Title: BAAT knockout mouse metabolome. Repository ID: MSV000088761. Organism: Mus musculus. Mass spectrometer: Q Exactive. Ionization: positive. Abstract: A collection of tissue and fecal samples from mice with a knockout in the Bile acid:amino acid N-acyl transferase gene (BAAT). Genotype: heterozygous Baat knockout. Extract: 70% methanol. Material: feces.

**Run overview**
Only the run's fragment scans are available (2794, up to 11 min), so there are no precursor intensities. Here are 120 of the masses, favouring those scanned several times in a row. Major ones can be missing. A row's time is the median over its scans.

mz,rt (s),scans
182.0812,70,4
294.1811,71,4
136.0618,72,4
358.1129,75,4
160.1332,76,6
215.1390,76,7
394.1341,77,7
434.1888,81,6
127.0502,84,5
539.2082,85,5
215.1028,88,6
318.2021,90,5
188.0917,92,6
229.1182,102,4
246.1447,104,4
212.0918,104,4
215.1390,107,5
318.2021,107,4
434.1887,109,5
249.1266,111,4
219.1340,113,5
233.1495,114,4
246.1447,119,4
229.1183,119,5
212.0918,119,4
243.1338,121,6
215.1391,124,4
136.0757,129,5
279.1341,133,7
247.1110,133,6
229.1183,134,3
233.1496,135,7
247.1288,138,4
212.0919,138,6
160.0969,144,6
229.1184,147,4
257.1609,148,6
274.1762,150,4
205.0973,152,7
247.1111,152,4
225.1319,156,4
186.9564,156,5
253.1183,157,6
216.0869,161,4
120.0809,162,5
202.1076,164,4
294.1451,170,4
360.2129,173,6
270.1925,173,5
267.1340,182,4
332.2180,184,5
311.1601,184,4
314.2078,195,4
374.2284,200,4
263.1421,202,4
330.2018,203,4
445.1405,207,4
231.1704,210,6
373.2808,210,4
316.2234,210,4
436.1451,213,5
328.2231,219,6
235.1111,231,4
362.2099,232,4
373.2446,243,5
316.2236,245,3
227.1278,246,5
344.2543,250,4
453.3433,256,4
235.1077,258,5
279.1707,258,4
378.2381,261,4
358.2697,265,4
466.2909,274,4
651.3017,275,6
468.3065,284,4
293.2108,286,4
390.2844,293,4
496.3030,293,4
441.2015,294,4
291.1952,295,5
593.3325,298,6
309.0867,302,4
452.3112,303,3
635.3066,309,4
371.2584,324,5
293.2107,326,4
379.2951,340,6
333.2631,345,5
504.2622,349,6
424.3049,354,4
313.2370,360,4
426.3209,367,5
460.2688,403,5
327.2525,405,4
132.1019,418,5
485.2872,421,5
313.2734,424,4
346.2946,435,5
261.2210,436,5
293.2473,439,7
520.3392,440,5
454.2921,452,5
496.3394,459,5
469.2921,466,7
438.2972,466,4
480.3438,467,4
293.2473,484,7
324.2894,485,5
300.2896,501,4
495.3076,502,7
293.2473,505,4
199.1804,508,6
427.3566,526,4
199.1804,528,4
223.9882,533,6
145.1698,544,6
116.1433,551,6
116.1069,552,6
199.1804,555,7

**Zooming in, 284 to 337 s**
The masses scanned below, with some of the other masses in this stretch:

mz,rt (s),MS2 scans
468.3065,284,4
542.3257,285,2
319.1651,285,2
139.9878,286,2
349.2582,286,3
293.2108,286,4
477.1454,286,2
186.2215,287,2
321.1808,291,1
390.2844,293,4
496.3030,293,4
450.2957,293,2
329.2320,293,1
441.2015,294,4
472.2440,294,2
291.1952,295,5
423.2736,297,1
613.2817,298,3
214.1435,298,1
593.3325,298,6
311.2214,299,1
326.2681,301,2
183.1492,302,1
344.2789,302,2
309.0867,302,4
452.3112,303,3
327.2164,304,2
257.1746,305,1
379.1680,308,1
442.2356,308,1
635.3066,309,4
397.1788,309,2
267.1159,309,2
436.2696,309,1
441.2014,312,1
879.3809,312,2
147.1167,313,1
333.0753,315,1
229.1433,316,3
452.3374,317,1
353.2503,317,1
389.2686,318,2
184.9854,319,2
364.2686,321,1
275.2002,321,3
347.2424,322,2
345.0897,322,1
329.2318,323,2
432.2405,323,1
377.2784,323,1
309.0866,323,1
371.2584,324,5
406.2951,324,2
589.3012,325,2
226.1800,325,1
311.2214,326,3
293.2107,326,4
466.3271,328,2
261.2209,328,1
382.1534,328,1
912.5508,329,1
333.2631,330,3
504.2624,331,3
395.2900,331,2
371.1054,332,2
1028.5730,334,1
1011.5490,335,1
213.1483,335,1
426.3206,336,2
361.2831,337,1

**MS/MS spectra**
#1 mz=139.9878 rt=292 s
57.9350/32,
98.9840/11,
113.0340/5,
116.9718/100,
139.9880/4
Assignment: Reads as inorganic or metal-containing ion. Confidence 0.80.

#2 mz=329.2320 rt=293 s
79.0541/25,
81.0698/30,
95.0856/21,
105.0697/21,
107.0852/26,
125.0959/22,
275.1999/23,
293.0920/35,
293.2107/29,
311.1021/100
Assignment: Ion formula C18H33O5+; adduct and structure open. Confidence 0.97.
Peak formulas, by exact mass: 79.0541 C6H7+ | 81.0698 C6H9+ | 95.0856 C7H11+ | 105.0697 C8H9+ | 107.0852 C8H11+ | 125.0959 C8H13O+ | 275.1999 C18H27O2+ (loss of 3 H2O) | 293.2107 C18H29O3+ (loss of 2 H2O)

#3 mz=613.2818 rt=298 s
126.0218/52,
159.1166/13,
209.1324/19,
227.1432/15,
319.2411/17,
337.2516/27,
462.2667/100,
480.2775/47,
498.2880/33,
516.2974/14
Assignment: Ion formula C26H49N2O10S2+; adduct and structure open. Confidence 0.97.
Peak formulas, by exact mass: 126.0218 C2H8NO3S+ | 159.1166 C12H15+ | 227.1432 C16H19O+ | 516.2974 C26H46NO7S+ (loss of H3NO3S)

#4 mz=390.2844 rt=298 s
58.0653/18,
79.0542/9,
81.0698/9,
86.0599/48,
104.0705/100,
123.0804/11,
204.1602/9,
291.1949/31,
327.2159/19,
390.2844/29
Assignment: Ion formula probably C20H40NO6+. This scan alone may not settle the call. Confidence 0.73.
Peak formulas, by exact mass: 58.0653 C3H8N+ | 79.0542 C6H7+ | 81.0698 C6H9+ | 86.0599 C4H8NO+ | 104.0705 C4H10NO2+ | 123.0804 C8H11O+ | 204.1602 C10H22NO3+ | 291.1949 C18H27O3+ | 327.2159 C18H31O5+ | 390.2844 C20H40NO6+ (precursor)

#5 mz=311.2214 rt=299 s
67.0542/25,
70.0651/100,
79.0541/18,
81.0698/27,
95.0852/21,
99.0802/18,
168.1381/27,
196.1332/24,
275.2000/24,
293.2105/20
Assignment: Mass differences fit H2O to 293.2105, 2 H2O to 275.2000. By mass alone: 99.0802 C6H11O+, 95.0852 C7H11+, 81.0698 C6H9+, 79.0541 C6H7+, 70.0651 C4H8N+, 67.0542 C5H7+. Commonly read as 70.0651 (proline immonium), though other structures fit. No formula scored well. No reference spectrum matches.

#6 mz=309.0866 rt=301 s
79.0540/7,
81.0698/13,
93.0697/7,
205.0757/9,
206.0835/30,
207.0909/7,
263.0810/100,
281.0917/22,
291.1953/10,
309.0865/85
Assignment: Likely Flazin, O=C(O)c1cc2c([nH]c3ccccc32)c(-c2ccc(CO)o2)n1 (C17H12N2O4, [M+H]+). Confidence 0.72.
Peak formulas, by exact mass: 79.0540 C6H7+ | 205.0757 C14H9N2+ | 206.0835 C14H10N2+• | 207.0909 C14H11N2+ | 263.0810 C16H11N2O2+ (loss of CH2O2) | 281.0917 C16H13N2O3+ (loss of CO) | 309.0865 C17H13N2O4+ (precursor)
Ranked candidates for C17H12N2O4 [M+H]+: Flazin, O=C(O)c1cc2c([nH]c3ccccc32)c(-c2ccc(CO)o2)n1 0.72 | something else 0.28

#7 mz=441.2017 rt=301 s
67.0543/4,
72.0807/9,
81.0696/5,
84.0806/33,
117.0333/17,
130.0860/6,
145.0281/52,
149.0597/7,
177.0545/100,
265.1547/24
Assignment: Likely Diferuloyl putrescine, COc1cc(C=CC(=O)NCCCCNC(=O)C=Cc2ccc(O)c(OC)c2)ccc1O (C24H28N2O6, [M+H]+). Confidence 0.83.
Peak formulas, by exact mass: 67.0543 C5H7+ | 72.0807 C4H10N+ | 81.0696 C6H9+ | 84.0806 C5H10N+ | 117.0333 C8H5O+ | 130.0860 C6H12NO2+ | 145.0281 C9H5O2+ | 149.0597 C9H9O2+ (piece *C=Cc1ccc(O)c(OC)c1) | 177.0545 C10H9O3+ feruloyl acylium | 265.1547 C14H21N2O3+ (piece *NCCCCNC(=O)C=Cc1ccc(O)c(OC)c1)
Ranked candidates for C24H28N2O6 [M+H]+: Diferuloyl putrescine, COc1cc(C=CC(=O)NCCCCNC(=O)C=Cc2ccc(O)c(OC)c2)ccc1O 0.83 | something else 0.17

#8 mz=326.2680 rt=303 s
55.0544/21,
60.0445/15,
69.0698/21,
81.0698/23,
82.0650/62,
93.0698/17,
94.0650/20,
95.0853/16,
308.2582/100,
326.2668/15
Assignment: Tentatively the lipid SPB 19:3;O3 (C19H35NO3, [M+H]+). Confidence 0.75.
Peak formulas, by exact mass: 55.0544 C4H7+ | 60.0445 C2H6NO+ | 69.0698 C5H9+ | 81.0698 C6H9+ | 82.0650 C5H8N+ | 93.0698 C7H9+ | 94.0650 C6H8N+ | 95.0853 C7H11+ | 308.2582 C19H34NO2+ (loss of H2O) | 326.2668 C19H36NO3+ (precursor)

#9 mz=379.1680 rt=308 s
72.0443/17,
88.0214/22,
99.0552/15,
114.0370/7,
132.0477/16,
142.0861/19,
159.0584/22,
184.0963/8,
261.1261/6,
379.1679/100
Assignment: Ion formula probably C19H27N2O4S+. Confidence 0.80.
Peak formulas, by exact mass: 72.0443 C3H6NO+ | 88.0214 C3H6NS+ | 99.0552 C4H7N2O+ | 114.0370 C5H8NS+ | 132.0477 C5H10NOS+ | 142.0861 C7H12NO2+ | 159.0584 C6H11N2OS+ | 184.0963 C9H14NO3+ | 261.1261 C11H21N2O3S+ | 379.1679 C19H27N2O4S+ (precursor)
Ranked candidates for C19H28N2O5S [M+H-H2O]+: CC(C)(CO)C(O)C(=O)NCCC(=O)NCCSC(=O)Cc1ccccc1 (in silico) 0.21 | something else 0.79

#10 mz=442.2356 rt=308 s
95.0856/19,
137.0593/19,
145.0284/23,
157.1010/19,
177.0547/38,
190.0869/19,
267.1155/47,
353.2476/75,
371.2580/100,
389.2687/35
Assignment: By mass alone: 157.1010 C12H13+, 95.0856 C7H11+. No formula scored well. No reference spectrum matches.

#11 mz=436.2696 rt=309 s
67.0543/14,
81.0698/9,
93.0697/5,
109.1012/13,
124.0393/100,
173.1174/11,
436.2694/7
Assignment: Ranked ion formulas (unconfirmed): C24H38NO6+ 0.85. Assuming C24H38NO6+: assigned ions: 173.1174 C9H17O3+, 109.1012 C8H13+, 93.0697 C7H9+, 81.0698 C6H9+, 67.0543 C5H7+. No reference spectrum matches.

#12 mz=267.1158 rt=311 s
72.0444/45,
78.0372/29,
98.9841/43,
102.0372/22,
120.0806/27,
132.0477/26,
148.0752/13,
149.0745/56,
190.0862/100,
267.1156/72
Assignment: Likely 3-[(2-phenylacetyl)amino]-N-(2-sulfanylethyl)propanamide, O=C(CCNC(=O)Cc1ccccc1)NCCS (C13H18N2O2S, [M+H]+). Confidence 0.71.
Peak formulas, by exact mass: 72.0444 C3H6NO+ | 78.0372 C2H8NS+ | 102.0372 C4H8NS+ | 120.0806 C8H10N+ | 132.0477 C5H10NOS+ (piece *CCC(=O)NCCS) | 148.0752 C9H10NO+ (piece *CNC(=O)Cc1ccccc1) | 149.0745 C5H13N2OS+ (piece *NCCC(=O)NCCS) | 190.0862 C11H12NO2+ (piece *C(=O)CCNC(=O)Cc1ccccc1) | 267.1156 C13H19N2O2S+ (precursor)
Ranked candidates for C13H18N2O2S [M+H]+: 3-[(2-phenylacetyl)amino]-N-(2-sulfanylethyl)propanamide, O=C(CCNC(=O)Cc1ccccc1)NCCS 0.71 | something else 0.29

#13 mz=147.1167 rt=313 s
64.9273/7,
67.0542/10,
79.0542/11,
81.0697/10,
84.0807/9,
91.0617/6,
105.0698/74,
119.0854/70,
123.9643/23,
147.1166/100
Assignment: Mass differences fit C2H4 to 119.0854, C3H6 to 105.0698, C5H8 to 79.0542. By mass alone: 119.0854 C9H11+, 105.0698 C8H9+, 81.0697 C6H9+, 79.0542 C6H7+, 67.0542 C5H7+. No formula scored well. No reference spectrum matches.

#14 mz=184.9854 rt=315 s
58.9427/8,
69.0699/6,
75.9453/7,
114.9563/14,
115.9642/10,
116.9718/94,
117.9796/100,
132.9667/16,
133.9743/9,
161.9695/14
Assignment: Reads as inorganic or metal-containing ion. Confidence 0.80.

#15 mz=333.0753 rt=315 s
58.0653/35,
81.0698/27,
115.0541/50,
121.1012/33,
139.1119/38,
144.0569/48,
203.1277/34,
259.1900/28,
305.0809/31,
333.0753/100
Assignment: Ion formula probably C20H13O5+.

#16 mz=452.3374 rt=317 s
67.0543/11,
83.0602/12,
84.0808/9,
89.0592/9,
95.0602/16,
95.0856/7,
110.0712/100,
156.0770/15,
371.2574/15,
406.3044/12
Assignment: Ion formula C26H46NO5+; adduct and structure open. This scan alone may not settle the call.

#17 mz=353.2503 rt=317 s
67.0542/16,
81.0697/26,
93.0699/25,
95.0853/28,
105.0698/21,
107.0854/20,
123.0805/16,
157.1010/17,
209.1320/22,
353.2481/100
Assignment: By mass alone: 123.0805 C8H11O+, 107.0854 C8H11+, 105.0698 C8H9+, 95.0853 C7H11+, 93.0699 C7H9+, 81.0697 C6H9+, 67.0542 C5H7+. Ranked ion formulas (unconfirmed): C21H37O2S+ 0.26. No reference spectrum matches.

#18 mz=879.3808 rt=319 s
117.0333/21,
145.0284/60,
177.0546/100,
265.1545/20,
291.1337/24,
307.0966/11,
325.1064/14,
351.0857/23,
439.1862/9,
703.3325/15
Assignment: Likely formula C48H54N4O12 ([M+H]+, ion C48H55N4O12+). Confidence 0.86.
Peak formulas, by exact mass: 117.0333 C8H5O+ | 145.0284 C9H5O2+ | 177.0546 C10H9O3+ | 265.1545 C14H21N2O3+ | 291.1337 C15H19N2O4+ | 325.1064 C19H17O5+ | 351.0857 C20H15O6+ | 439.1862 C24H27N2O6+ | 703.3325 C38H47N4O9+

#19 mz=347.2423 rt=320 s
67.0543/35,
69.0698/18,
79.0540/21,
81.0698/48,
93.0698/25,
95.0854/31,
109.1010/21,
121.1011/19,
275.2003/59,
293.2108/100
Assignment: Likely formula C18H34O6 ([M+H]+, ion C18H35O6+). Confidence 0.98.
Peak formulas, by exact mass: 67.0543 C5H7+ | 69.0698 C5H9+ | 79.0540 C6H7+ | 81.0698 C6H9+ | 93.0698 C7H9+ | 95.0854 C7H11+ | 109.1010 C8H13+ | 121.1011 C9H13+ | 275.2003 C18H27O2+ | 293.2108 C18H29O3+ (loss of 3 H2O)

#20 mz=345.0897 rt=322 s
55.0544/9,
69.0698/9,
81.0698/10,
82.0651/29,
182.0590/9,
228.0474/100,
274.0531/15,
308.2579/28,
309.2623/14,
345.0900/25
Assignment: Likely formula C17H16N2O4S ([M+H]+, ion C17H17N2O4S+). Confidence 0.80.
Peak formulas, by exact mass: 55.0544 C4H7+ | 69.0698 C5H9+ | 81.0698 C6H9+ | 82.0651 C5H8N+ | 182.0590 C12H8NO+ | 228.0474 C13H10NOS+ | 274.0531 C14H12NO3S+ (loss of C3H5NO) | 345.0900 C17H17N2O4S+ (precursor)

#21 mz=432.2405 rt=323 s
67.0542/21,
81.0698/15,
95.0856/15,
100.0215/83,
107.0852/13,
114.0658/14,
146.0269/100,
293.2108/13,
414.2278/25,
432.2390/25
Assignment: Ion formula probably C21H38NO6S+. This scan alone may not settle the call. Confidence 0.68.
Peak formulas, by exact mass: 67.0542 C5H7+ | 81.0698 C6H9+ | 95.0856 C7H11+ | 100.0215 C4H6NS+ | 107.0852 C8H11+ | 146.0269 C5H8NO2S+ | 293.2108 C18H29O3+ | 432.2390 C21H38NO6S+ (precursor)

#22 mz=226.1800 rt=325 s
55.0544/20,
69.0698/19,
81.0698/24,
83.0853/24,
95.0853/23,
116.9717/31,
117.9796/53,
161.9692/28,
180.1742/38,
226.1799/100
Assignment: Ion formula probably C13H24NO2+. Confidence 0.81.
Peak formulas, by exact mass: 55.0544 C4H7+ | 69.0698 C5H9+ | 81.0698 C6H9+ | 83.0853 C6H11+ | 95.0853 C7H11+ | 180.1742 C12H22N+ (loss of CH2O2) | 226.1799 C13H24NO2+ (precursor)
Ranked candidates for C13H25NO3 [M+H-H2O]+: 13-amino-13-oxotridecanoic acid, NC(=O)CCCCCCCCCCCC(=O)O (in silico) 0.11 | something else 0.89

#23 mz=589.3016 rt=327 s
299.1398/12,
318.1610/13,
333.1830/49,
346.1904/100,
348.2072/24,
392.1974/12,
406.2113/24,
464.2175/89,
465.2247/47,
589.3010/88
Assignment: Likely formula C33H40N4O6 ([M+H]+, ion C33H41N4O6+). Confidence 0.84.
Peak formulas, by exact mass: 299.1398 C17H19N2O3+ | 333.1830 C21H23N3O+• | 346.1904 C22H24N3O+ | 348.2072 C22H26N3O+ | 392.1974 C23H26N3O3+ | 406.2113 C24H28N3O3+ | 464.2175 C26H30N3O5+ | 465.2247 C26H31N3O5+• | 589.3010 C33H41N4O6+ (precursor)
Ranked candidates for C33H40N4O6 [M+H]+: CC=C1C(=CC2=NC(=Cc3[nH]c(CC4NC(=O)C(CC)=C4C)c(C)c3CCC(=O)O)C(CCC(=O)O)=C2C)NC(=O)C1C (in silico) 0.10 | something else 0.90

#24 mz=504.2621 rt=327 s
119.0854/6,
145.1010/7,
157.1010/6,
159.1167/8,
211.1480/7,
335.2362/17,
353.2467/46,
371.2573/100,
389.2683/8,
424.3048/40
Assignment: Ion formula C24H42NO8S+; adduct and structure open.

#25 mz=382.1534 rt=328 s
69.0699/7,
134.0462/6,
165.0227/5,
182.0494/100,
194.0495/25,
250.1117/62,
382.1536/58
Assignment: Likely CSc1nc(NCC=C(C)C)c2ncn(C3OC(CO)C(O)C3O)c2n1 (C16H23N5O4S, [M+H]+). Confidence 0.78. Class: Purine nucleosides.
Peak formulas, by exact mass: 69.0699 C5H9+ (piece *CC=C(C)C) | 134.0462 C5H4N5+ | 165.0227 C6H5N4S+ | 182.0494 C6H8N5S+ | 194.0495 C7H8N5S+ | 250.1117 C11H16N5S+ (piece *n1cnc2c(NCC=C(C)C)nc(SC)nc21) | 382.1536 C16H24N5O4S+ (precursor)
Ranked candidates for C16H23N5O4S [M+H]+: CSc1nc(NCC=C(C)C)c2ncn(C3OC(CO)C(O)C3O)c2n1 0.78 | something else 0.22

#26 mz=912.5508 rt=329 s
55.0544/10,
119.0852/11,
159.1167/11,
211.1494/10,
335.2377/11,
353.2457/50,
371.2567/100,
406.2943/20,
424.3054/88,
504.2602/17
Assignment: By mass alone: 159.1167 C12H15+, 119.0852 C9H11+, 55.0544 C4H7+. No formula scored well. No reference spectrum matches.

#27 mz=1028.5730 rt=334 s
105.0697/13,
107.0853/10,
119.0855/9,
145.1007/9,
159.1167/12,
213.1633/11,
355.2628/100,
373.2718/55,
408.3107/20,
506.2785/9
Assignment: By mass alone: 159.1167 C12H15+, 145.1007 C11H13+, 119.0855 C9H11+, 107.0853 C8H11+, 105.0697 C8H9+. No formula scored well. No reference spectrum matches.

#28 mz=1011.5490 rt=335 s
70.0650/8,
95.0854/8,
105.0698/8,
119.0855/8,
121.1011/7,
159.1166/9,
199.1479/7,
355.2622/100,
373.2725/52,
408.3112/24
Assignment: By mass alone: 159.1166 C12H15+, 121.1011 C9H13+, 119.0855 C9H11+, 105.0698 C8H9+, 95.0854 C7H11+, 70.0650 C4H8N+. No formula scored well. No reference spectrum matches.

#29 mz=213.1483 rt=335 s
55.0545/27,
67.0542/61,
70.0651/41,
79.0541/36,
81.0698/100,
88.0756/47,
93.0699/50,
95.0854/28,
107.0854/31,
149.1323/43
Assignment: Mass differences fit CH2O2 + H2O to 149.1323. By mass alone: 149.1323 C11H17+, 107.0854 C8H11+, 95.0854 C7H11+, 93.0699 C7H9+, 81.0698 C6H9+, 79.0541 C6H7+, 67.0542 C5H7+, 55.0545 C4H7+. No formula scored well. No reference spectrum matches.

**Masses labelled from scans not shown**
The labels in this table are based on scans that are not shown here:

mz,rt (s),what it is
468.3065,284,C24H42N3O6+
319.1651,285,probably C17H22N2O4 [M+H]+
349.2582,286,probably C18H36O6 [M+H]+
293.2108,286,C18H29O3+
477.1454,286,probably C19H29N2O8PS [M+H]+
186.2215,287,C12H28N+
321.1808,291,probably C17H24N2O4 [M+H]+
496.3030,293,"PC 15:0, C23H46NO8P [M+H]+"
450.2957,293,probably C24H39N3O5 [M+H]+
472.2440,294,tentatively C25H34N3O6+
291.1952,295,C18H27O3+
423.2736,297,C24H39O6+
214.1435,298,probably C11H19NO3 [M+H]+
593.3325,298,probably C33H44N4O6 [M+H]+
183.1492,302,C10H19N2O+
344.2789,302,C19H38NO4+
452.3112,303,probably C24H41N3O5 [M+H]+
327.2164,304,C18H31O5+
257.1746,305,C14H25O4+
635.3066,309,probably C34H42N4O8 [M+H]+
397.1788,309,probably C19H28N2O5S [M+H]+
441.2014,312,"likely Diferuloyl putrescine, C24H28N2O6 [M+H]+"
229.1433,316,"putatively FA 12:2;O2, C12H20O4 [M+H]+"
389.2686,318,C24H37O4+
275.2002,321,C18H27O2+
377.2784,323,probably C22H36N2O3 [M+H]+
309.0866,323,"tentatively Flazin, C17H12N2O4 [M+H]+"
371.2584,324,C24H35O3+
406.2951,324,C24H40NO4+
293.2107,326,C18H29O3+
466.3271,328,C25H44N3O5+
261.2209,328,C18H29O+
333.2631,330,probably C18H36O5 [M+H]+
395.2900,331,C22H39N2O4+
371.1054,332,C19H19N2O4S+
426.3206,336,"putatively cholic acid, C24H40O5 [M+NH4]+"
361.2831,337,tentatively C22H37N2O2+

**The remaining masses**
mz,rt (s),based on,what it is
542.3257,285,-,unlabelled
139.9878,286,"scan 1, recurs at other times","probably an inorganic or metal-containing ion (perhaps background, or a peak's tail)"
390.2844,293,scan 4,tentatively C20H40NO6+
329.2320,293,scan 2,C18H33O5+
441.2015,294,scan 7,"likely Diferuloyl putrescine, C24H28N2O6 [M+H]+"
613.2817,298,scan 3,C26H49N2O10S2+
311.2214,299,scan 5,unlabelled
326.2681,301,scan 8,"tentatively SPB 19:3;O3, C19H35NO3 [M+H]+"
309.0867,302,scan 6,"likely Flazin, C17H12N2O4 [M+H]+"
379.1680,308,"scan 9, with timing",probably [M+H-H2O]+ of the molecule that gives 397.1788 (C19H28N2O5S)
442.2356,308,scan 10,unlabelled
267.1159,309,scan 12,"likely 3-[(2-phenylacetyl)amino]-N-(2-sulfanylethyl)propanamide, C13H18N2O2S [M+H]+"
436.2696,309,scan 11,unlabelled
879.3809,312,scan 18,probably C48H54N4O12 [M+H]+
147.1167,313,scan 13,unlabelled
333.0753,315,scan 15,tentatively C20H13O5+
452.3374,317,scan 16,probably C26H46NO5+
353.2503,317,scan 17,unlabelled
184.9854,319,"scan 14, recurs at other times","probably an inorganic or metal-containing ion (perhaps background, or a peak's tail)"
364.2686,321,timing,probably [M+NH4]+ of the molecule that gives 347.2424 (C18H34O6)
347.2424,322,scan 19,probably C18H34O6 [M+H]+
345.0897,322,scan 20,probably C17H16N2O4S [M+H]+
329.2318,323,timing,probably [M+H-H2O]+ of the molecule that gives 347.2424 (C18H34O6)
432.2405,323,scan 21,tentatively C21H38NO6S+
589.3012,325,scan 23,probably C33H40N4O6 [M+H]+
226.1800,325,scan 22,tentatively C13H24NO2+
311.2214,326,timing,probably [M+H-2H2O]+ of the molecule that gives 347.2424 (C18H34O6)
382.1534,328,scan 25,"likely CSc1nc(NCC=C(C)C)c2ncn(C3OC(CO)C(O)C3O)c2n1, C16H23N5O4S [M+H]+"
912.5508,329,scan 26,unlabelled
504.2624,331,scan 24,probably C24H42NO8S+
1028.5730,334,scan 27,unlabelled
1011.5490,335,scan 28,unlabelled
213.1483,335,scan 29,unlabelled

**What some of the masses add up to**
- At 309 s, 2 masses probably come from one molecule, C19H28N2O5S: 397.1788 [M+H]+ and 379.1680 [M+H-H2O]+.
- At 322 s, 4 masses probably come from one molecule, C18H34O6: 347.2424 [M+H]+, 364.2686 [M+NH4]+, 329.2318 [M+H-H2O]+ and 311.2214 [M+H-2H2O]+.